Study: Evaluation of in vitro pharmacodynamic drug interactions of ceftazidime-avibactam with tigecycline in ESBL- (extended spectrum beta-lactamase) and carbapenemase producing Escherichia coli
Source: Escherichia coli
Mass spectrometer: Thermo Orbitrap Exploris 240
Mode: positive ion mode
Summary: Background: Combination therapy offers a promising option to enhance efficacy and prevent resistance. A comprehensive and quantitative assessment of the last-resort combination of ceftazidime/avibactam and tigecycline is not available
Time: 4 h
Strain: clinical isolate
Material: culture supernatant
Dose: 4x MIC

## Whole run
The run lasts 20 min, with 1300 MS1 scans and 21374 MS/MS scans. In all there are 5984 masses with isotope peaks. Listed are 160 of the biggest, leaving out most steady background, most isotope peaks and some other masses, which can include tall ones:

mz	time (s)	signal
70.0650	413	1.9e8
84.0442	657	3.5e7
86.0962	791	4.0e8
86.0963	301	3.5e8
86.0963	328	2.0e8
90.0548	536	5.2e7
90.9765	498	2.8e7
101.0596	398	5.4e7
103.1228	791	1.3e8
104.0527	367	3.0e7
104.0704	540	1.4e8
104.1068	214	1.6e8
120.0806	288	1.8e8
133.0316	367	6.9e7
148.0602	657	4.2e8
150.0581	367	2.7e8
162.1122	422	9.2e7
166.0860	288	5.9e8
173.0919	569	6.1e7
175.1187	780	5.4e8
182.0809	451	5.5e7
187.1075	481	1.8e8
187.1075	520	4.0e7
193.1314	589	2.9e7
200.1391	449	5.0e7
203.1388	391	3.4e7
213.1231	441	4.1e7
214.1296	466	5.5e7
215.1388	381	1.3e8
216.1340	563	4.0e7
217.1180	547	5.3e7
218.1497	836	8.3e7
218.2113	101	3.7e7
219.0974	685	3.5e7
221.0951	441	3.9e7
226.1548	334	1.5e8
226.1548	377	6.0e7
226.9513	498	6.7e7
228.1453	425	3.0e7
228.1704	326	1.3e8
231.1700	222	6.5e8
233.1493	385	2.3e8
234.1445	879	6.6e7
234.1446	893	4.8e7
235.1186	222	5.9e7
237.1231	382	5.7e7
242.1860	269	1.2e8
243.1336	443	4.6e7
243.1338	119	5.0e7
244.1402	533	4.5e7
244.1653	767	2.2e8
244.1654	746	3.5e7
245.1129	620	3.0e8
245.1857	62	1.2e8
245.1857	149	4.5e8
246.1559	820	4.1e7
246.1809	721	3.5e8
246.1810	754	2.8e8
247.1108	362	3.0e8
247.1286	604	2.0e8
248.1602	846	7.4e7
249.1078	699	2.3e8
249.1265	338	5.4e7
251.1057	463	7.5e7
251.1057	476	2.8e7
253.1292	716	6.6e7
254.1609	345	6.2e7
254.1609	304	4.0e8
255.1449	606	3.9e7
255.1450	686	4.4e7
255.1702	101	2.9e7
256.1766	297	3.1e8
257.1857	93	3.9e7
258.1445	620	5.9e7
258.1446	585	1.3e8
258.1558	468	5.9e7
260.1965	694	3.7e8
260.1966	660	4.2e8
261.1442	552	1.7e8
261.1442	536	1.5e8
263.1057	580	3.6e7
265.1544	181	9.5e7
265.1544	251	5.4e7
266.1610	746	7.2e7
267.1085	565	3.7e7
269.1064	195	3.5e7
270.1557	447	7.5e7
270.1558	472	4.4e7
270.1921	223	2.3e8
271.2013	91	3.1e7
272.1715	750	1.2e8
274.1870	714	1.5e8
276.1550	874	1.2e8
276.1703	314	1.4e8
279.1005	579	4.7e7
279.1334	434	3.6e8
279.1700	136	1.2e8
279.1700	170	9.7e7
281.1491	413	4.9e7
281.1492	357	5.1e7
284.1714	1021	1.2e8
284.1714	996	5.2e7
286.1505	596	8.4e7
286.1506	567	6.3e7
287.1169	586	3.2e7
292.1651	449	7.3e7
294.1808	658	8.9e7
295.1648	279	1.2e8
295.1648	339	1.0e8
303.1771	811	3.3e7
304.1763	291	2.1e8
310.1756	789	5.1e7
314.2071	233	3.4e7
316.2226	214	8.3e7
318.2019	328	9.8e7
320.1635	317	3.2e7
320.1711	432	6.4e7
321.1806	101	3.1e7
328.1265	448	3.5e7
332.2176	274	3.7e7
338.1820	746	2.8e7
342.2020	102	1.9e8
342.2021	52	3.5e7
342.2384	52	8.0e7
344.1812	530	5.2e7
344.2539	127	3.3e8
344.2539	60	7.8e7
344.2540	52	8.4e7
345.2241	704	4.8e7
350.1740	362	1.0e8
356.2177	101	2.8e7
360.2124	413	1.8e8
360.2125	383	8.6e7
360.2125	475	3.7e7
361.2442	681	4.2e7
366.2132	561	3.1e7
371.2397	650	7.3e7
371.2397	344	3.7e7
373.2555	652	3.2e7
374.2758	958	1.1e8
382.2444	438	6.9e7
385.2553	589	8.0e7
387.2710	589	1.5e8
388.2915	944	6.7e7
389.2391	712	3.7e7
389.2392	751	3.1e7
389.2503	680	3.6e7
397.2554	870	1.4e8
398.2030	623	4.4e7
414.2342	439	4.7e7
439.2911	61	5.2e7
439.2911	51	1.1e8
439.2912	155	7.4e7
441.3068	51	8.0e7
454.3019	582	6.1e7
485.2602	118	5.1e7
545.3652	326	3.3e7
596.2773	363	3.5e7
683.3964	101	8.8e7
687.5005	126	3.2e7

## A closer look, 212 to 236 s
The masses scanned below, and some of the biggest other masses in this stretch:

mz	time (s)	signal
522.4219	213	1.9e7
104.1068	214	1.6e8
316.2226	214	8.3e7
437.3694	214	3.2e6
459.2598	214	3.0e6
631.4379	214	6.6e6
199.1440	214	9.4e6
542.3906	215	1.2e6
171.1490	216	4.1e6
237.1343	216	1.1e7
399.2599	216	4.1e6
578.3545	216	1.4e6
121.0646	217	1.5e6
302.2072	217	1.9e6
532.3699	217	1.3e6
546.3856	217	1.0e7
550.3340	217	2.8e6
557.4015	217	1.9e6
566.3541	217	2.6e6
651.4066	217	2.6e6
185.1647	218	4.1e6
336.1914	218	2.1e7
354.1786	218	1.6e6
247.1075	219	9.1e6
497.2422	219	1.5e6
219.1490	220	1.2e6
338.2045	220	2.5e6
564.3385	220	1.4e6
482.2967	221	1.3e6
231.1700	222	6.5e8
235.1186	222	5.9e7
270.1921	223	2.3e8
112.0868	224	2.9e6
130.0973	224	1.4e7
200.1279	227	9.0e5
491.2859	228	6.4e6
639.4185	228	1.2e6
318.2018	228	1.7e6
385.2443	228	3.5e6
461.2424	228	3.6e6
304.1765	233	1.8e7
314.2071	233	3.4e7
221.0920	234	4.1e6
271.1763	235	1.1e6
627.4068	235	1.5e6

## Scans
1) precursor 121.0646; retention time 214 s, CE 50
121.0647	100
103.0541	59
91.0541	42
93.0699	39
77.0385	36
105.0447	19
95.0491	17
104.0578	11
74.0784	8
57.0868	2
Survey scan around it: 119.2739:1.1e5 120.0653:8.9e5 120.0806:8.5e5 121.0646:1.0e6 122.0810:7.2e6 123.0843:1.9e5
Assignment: Composition C8H9O+; not identified further.
Peak assignments:
- 77.0385 C6H5+ loss of C2H4O
- 91.0541 C7H7+ loss of CH2O
- 93.0699 C7H9+ loss of CO
- 95.0491 C6H7O+ loss of C2H2
- 103.0541 C8H7+ loss of H2O
- 121.0647 C8H9O+ (precursor)

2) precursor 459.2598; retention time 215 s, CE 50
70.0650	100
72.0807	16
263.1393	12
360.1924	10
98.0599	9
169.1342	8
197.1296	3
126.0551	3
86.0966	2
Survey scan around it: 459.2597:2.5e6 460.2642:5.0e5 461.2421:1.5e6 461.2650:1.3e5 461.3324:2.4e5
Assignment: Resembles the [M+H]+ spectrum of Val-pro-pro (CC(C)C(N)C(=O)N1CCCC1C(=O)N1CCCC1C(=O)O, m/z 312.1918); the precursor differs by +C9H9NO. Ion C24H35N4O5+, neutral C24H34N4O5.
Peak assignments:
- 70.0650 C4H8N+
- 72.0807 C4H10N+
- 98.0599 C5H8NO+
- 169.1342 C9H17N2O+
- 263.1393 C14H19N2O3+
- 360.1924 C19H26N3O4+ loss of C5H9NO

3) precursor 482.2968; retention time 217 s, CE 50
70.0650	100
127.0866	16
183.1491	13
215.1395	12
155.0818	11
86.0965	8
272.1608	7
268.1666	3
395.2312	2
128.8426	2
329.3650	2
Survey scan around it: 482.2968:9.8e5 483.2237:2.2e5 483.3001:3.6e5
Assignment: Likely formula C23H39N5O6 ([M+H]+, ion C23H40N5O6+).
Peak assignments:
- 70.0650 C4H8N+
- 86.0965 C5H12N+
- 127.0866 C6H11N2O+
- 155.0818 C7H11N2O2+
- 183.1491 C10H19N2O+
- 215.1395 C10H19N2O3+
- 272.1608 C12H22N3O4+
Structure candidates for C23H39N5O6 [M+H]+, most likely first:
- CC(C)CC(NC(=O)C1CCCN1)C(=O)NCC(=O)N1CCCC1C(=O)NC(C(=O)O)C(C)C (in silico), p=10%
- CCC(C)C(NC(=O)C1CCCN1)C(=O)NCC(=O)N1CCCC1C(=O)NC(C(=O)O)C(C)C (in silico), p=6%
- other, p=84%

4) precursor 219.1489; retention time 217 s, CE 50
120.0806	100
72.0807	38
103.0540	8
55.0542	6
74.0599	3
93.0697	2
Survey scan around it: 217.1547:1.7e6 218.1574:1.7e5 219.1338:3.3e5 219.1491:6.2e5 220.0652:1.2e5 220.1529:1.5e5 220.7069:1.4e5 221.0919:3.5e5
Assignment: Composition C13H19N2O+; not identified further.
Peak assignments:
- 55.0542 C4H7+
- 72.0807 C4H10N+
- 103.0540 C8H7+
- 120.0806 C8H10N+ loss of C5H9NO

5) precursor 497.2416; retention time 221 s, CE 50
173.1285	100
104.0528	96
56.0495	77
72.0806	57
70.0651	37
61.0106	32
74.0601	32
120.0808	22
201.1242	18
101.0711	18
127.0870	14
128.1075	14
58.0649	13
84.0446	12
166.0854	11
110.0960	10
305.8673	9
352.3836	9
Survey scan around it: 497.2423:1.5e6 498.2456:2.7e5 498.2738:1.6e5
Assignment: Likely formula C23H36N4O6S ([M+H]+, ion C23H37N4O6S+).
Peak assignments:
- 56.0495 C3H6N+
- 58.0649 C3H8N+
- 61.0106 C2H5S+
- 70.0651 C4H8N+
- 72.0806 C4H10N+
- 74.0601 C3H8NO+
- 84.0446 C4H6NO+
- 101.0711 C4H9N2O+
- 104.0528 C4H10NS+
- 110.0960 C7H12N+
- 120.0808 C8H10N+
- 127.0870 C6H11N2O+
- 128.1075 C7H14NO+
- 166.0854 C9H12NO2+
- 173.1285 C8H17N2O2+
- 201.1242 C9H17N2O3+
Structure candidates for C23H36N4O6S [M+H]+, most likely first:
- CSCCC(NC(=O)C(NC(=O)C(N)C(C)O)C(C)C)C(=O)NC(Cc1ccccc1)C(=O)O (in silico), p=16%
- other, p=84%

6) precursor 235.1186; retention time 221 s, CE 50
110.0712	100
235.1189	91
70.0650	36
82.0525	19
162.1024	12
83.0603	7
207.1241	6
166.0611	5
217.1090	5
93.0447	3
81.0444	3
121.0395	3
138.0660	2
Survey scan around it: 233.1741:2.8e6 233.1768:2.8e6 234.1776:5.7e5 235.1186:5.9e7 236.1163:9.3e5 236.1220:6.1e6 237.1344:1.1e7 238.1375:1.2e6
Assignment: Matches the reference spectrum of Cyclo(his-pro). Formula C11H14N4O2, ion [M+H]+, structure O=C1NC(Cc2cnc[nH]2)C(=O)N2CCCC12.
Peak assignments:
- 70.0650 C4H8N+
- 81.0444 C4H5N2+
- 83.0603 C4H7N2+
- 93.0447 C5H5N2+
- 110.0712 C5H8N3+
- 121.0395 C6H5N2O+
- 138.0660 C6H8N3O+ loss of C5H7NO
- 162.1024 C9H12N3+ loss of C2H3NO2
- 166.0611 C7H8N3O2+ loss of C4H7N
- 207.1241 C10H15N4O+ loss of CO
- 217.1090 C11H13N4O+ loss of H2O
- 235.1189 C11H15N4O2+ (precursor)

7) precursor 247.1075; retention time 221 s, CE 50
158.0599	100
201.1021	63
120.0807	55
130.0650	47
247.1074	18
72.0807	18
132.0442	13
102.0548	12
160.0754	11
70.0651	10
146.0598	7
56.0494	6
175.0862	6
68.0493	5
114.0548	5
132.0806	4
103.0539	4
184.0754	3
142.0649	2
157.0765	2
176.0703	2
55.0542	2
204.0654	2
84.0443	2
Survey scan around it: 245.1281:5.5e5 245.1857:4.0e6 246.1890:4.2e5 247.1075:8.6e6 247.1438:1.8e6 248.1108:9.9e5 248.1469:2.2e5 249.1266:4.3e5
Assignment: Likely formula C13H14N2O3 ([M+H]+, ion C13H15N2O3+).
Peak assignments:
- 56.0494 C3H6N+
- 68.0493 C4H6N+
- 70.0651 C4H8N+
- 72.0807 C4H10N+
- 102.0548 C4H8NO2+
- 114.0548 C5H8NO2+
- 120.0807 C8H10N+
- 130.0650 C9H8N+
- 132.0442 C8H6NO+
- 146.0598 C9H8NO+
- 158.0599 C10H8NO+ loss of C3H7NO2
- 160.0754 C10H10NO+ loss of C3H5NO2
- 175.0862 C10H11N2O+ loss of C3H4O2
- 201.1021 C12H13N2O+ loss of CH2O2
- 247.1074 C13H15N2O3+ (precursor)
Structure candidates for C13H14N2O3 [M+H]+, most likely first:
- CC1NC(C(=O)O)CC12C(=O)Nc1ccccc12 (in silico), p=15%
- other, p=85%

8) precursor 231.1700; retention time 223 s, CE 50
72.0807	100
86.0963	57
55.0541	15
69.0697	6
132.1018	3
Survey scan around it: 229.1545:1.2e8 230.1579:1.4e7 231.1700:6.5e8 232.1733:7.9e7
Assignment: Composition C11H23N2O3+; not identified further.
Peak assignments:
- 55.0541 C4H7+
- 69.0697 C5H9+
- 72.0807 C4H10N+
- 86.0963 C5H12N+

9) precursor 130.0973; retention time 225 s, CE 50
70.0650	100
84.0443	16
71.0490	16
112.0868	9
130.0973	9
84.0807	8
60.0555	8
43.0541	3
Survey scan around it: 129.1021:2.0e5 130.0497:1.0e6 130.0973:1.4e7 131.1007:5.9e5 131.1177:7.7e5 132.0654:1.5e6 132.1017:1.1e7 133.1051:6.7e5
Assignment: Composition C5H12N3O+; not identified further.
Peak assignments:
- 70.0650 C4H8N+ loss of CH4N2O
- 71.0490 C4H7O+ loss of CH5N3
- 84.0443 C4H6NO+ loss of CH6N2
- 112.0868 C5H10N3+ loss of H2O
- 130.0973 C5H12N3O+ (precursor)

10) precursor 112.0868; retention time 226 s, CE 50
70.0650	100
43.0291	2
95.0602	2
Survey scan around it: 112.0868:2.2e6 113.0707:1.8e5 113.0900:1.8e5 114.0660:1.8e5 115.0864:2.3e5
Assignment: Composition C5H10N3+; not identified further.
Peak assignments:
- 70.0650 C4H8N+ loss of CH2N2

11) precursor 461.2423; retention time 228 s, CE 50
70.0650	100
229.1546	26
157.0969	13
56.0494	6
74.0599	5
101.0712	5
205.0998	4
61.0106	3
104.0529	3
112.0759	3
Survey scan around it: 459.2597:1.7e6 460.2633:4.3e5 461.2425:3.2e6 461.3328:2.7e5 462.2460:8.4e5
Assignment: Composition C20H37N4O6S+; not identified further.
Peak assignments:
- 56.0494 C3H6N+
- 70.0650 C4H8N+
- 74.0599 C3H8NO+
- 101.0712 C4H9N2O+
- 157.0969 C7H13N2O2+
- 229.1546 C11H21N2O3+

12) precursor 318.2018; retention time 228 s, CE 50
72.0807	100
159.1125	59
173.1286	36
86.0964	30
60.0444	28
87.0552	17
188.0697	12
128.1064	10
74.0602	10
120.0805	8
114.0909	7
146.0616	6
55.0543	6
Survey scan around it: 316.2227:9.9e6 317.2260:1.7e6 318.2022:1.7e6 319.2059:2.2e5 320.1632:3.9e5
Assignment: Likely formula C14H27N3O5 ([M+H]+, ion C14H28N3O5+).
Peak assignments:
- 55.0543 C4H7+
- 60.0444 C2H6NO+
- 72.0807 C4H10N+
- 74.0602 C3H8NO+
- 86.0964 C5H12N+
- 87.0552 C3H7N2O+
- 114.0909 C6H12NO+
- 120.0805 C8H10N+
- 128.1064 C7H14NO+
- 159.1125 C7H15N2O2+
- 173.1286 C8H17N2O2+
Structure candidates for C14H27N3O5 [M+H]+, most likely first:
- Ser-Val-Leu, CC(C)CC(NC(=O)C(NC(=O)C(N)CO)C(C)C)C(=O)O, p=12%
- Ser-Leu-Val, CC(C)CC(NC(=O)C(N)CO)C(=O)NC(C(=O)O)C(C)C, p=6%
- Ser-Val-Ile, CCC(C)C(NC(=O)C(NC(=O)C(N)CO)C(C)C)C(=O)O, p=4%
- other, p=78%

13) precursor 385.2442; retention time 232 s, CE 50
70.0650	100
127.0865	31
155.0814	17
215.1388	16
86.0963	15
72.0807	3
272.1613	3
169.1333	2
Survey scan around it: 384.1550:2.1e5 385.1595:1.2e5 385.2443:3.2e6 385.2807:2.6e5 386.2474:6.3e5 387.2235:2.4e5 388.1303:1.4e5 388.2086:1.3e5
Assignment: Likely formula C18H32N4O5 ([M+H]+, ion C18H33N4O5+).
Peak assignments:
- 70.0650 C4H8N+
- 86.0963 C5H12N+
- 127.0865 C6H11N2O+
- 155.0814 C7H11N2O2+
- 215.1388 C10H19N2O3+
Structure candidates for C18H32N4O5 [M+H]+, most likely first:
- CC(C)CC(N)C(=O)NCC(=O)N1CCCC1C(=O)NC(C(=O)O)C(C)C (in silico), p=11%
- CCC(C)C(N)C(=O)NCC(=O)N1CCCC1C(=O)NC(C(=O)O)C(C)C (in silico), p=9%
- other, p=80%

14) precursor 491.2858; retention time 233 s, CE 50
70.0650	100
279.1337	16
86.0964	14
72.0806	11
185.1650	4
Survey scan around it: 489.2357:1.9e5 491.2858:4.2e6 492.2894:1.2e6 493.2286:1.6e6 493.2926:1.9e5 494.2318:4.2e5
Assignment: Likely formula C25H38N4O6 ([M+H]+, ion C25H39N4O6+).
Peak assignments:
- 70.0650 C4H8N+
- 72.0806 C4H10N+
- 86.0964 C5H12N+
- 185.1650 C10H21N2O+
- 279.1337 C14H19N2O4+
Structure candidates for C25H38N4O6 [M+H]+, most likely first:
- CC(C)CC(NC(=O)C(N)C(C)C)C(=O)N1CCCC1C(=O)NC(Cc1ccc(O)cc1)C(=O)O (in silico), p=7%
- CCC(C)C(NC(=O)C(N)C(C)C)C(=O)N1CCCC1C(=O)NC(Cc1ccc(O)cc1)C(=O)O (in silico), p=5%
- other, p=88%

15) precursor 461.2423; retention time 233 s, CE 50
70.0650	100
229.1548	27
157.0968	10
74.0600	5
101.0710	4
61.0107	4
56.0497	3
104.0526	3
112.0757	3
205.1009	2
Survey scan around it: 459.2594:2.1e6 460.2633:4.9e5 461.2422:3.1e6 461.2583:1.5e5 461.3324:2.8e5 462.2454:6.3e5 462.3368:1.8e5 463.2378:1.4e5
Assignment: Composition C20H37N4O6S+; not identified further.
Peak assignments:
- 70.0650 C4H8N+
- 74.0600 C3H8NO+
- 157.0968 C7H13N2O2+
- 229.1548 C11H21N2O3+

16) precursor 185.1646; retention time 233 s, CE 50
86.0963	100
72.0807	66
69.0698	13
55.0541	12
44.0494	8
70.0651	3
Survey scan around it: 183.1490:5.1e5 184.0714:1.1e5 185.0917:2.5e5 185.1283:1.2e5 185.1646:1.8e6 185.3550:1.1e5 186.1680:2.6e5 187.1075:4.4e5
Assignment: Composition C10H21N2O+; not identified further.
Peak assignments:
- 44.0494 C2H6N+
- 55.0541 C4H7+
- 69.0698 C5H9+
- 72.0807 C4H10N+
- 86.0963 C5H12N+ loss of C5H9NO

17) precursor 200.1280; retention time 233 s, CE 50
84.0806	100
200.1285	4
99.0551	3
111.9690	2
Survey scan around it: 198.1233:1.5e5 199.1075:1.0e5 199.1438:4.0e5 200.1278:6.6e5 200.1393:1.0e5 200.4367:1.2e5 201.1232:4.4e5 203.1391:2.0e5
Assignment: Composition C10H18NO3+; not identified further.
Peak assignments:
- 84.0806 C5H10N+
- 200.1285 C10H18NO3+ (precursor)

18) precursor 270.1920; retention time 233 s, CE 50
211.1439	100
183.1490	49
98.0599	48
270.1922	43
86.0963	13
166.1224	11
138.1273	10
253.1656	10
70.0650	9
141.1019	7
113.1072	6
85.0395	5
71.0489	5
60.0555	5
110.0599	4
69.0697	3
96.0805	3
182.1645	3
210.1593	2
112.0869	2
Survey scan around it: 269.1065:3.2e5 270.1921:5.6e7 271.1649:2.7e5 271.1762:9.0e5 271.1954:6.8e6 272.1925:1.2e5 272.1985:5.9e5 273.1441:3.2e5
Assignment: Likely formula C12H23N5O2 ([M+H]+, ion C12H24N5O2+).
Peak assignments:
- 70.0650 C4H8N+
- 71.0489 C4H7O+
- 85.0395 C3H5N2O+
- 86.0963 C5H12N+
- 98.0599 C5H8NO+
- 113.1072 C6H13N2+
- 138.1273 C9H16N+
- 141.1019 C7H13N2O+
- 166.1224 C10H16NO+
- 183.1490 C10H19N2O+ loss of C2H5N3O
- 211.1439 C11H19N2O2+ loss of CH5N3
- 253.1656 C12H21N4O2+ loss of NH3
- 270.1922 C12H24N5O2+ (precursor)
Structure candidates for C12H23N5O2 [M+H]+, most likely first:
- cyclo(L-Leu-Arg), CC(C)CC1NC(=O)C(CCCNC(=N)N)NC1=O, p=44%
- CCC(C)C1NC(=O)C(CCCNC(=N)N)NC1=O (in silico), p=7%
- other, p=49%

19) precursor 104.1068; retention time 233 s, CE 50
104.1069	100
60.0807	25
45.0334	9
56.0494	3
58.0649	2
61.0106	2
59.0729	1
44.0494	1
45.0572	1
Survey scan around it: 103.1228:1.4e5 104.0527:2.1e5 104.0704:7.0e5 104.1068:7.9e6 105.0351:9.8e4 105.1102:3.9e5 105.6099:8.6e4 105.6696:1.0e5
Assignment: [M]+, C5H14NO, C[N+](C)(C)CCO, Choline [level 2].
Peak assignments:
- 44.0494 C2H6N+ loss of C3H8O
- 45.0334 C2H5O+ loss of C3H9N
- 58.0649 C3H8N+ dimethyliminium
- 60.0807 C3H10N+ protonated trimethylamine
- 104.1069 C5H14NO+ (precursor)

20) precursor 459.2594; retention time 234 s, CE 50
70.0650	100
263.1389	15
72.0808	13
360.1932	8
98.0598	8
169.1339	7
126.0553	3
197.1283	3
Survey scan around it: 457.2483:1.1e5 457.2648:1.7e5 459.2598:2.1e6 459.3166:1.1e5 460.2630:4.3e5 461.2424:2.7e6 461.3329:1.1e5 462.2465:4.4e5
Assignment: Likely formula C24H34N4O5 ([M+H]+, ion C24H35N4O5+).
Peak assignments:
- 70.0650 C4H8N+
- 72.0808 C4H10N+
- 98.0598 C5H8NO+
- 169.1339 C9H17N2O+
- 263.1389 C14H19N2O3+
Structure candidates for C24H34N4O5 [M+H]+, most likely first:
- CC(C)C(N)C(=O)N1CCCC1C(=O)N1CCCC1C(=O)NC(Cc1ccccc1)C(=O)O (in silico), p=22%
- other, p=78%

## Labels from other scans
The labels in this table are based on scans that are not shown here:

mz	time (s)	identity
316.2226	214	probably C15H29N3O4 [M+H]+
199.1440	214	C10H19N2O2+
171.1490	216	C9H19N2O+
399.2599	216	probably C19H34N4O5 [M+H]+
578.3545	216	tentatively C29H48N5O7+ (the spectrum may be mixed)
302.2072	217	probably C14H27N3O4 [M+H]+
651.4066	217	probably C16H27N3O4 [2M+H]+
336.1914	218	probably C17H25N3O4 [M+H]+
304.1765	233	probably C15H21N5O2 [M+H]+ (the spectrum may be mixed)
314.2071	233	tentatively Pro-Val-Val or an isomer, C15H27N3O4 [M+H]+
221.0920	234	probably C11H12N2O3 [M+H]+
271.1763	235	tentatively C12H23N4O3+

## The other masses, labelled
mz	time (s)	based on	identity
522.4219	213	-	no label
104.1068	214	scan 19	putatively Choline, C5H14NO [M]+
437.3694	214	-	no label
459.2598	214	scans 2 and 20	probably C24H34N4O5 [M+H]+
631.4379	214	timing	probably [2M+H]+ of the molecule that gives 316.2226 (C15H29N3O4)
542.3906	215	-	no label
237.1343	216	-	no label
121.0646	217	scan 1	C8H9O+
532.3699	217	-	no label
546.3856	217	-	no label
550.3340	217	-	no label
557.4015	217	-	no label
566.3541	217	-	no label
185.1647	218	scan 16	C10H21N2O+
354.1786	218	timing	probably [M+K]+ of the molecule that gives 316.2226 (C15H29N3O4)
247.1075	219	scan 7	probably C13H14N2O3 [M+H]+
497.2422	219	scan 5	probably C23H36N4O6S [M+H]+
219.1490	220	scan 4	C13H19N2O+
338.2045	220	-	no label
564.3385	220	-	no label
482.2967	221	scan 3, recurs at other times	probably C23H39N5O6 [M+H]+ (perhaps background, or a peak's tail)
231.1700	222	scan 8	C11H23N2O3+
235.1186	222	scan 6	putatively Cyclo(his-pro), C11H14N4O2 [M+H]+
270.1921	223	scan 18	probably C12H23N5O2 [M+H]+
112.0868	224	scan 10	C5H10N3+
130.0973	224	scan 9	C5H12N3O+
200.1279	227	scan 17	C10H18NO3+
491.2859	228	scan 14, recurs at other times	probably C25H38N4O6 [M+H]+ (perhaps background, or a peak's tail)
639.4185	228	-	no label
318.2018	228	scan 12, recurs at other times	probably C14H27N3O5 [M+H]+ (perhaps background, or a peak's tail)
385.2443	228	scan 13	probably C18H32N4O5 [M+H]+
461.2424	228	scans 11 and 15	C20H37N4O6S+
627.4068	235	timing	probably [2M+H]+ of the molecule that gives 314.2071 (tentatively Pro-Val-Val or an isomer)

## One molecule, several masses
- At 214 s, 3 masses probably come from one molecule, C15H29N3O4: 316.2226 [M+H]+, 354.1786 [M+K]+ and 631.4379 [2M+H]+.
- At 233 s, 2 masses probably come from one molecule, tentatively Pro-Val-Val or an isomer (C15H27N3O4): 314.2071 [M+H]+ and 627.4068 [2M+H]+.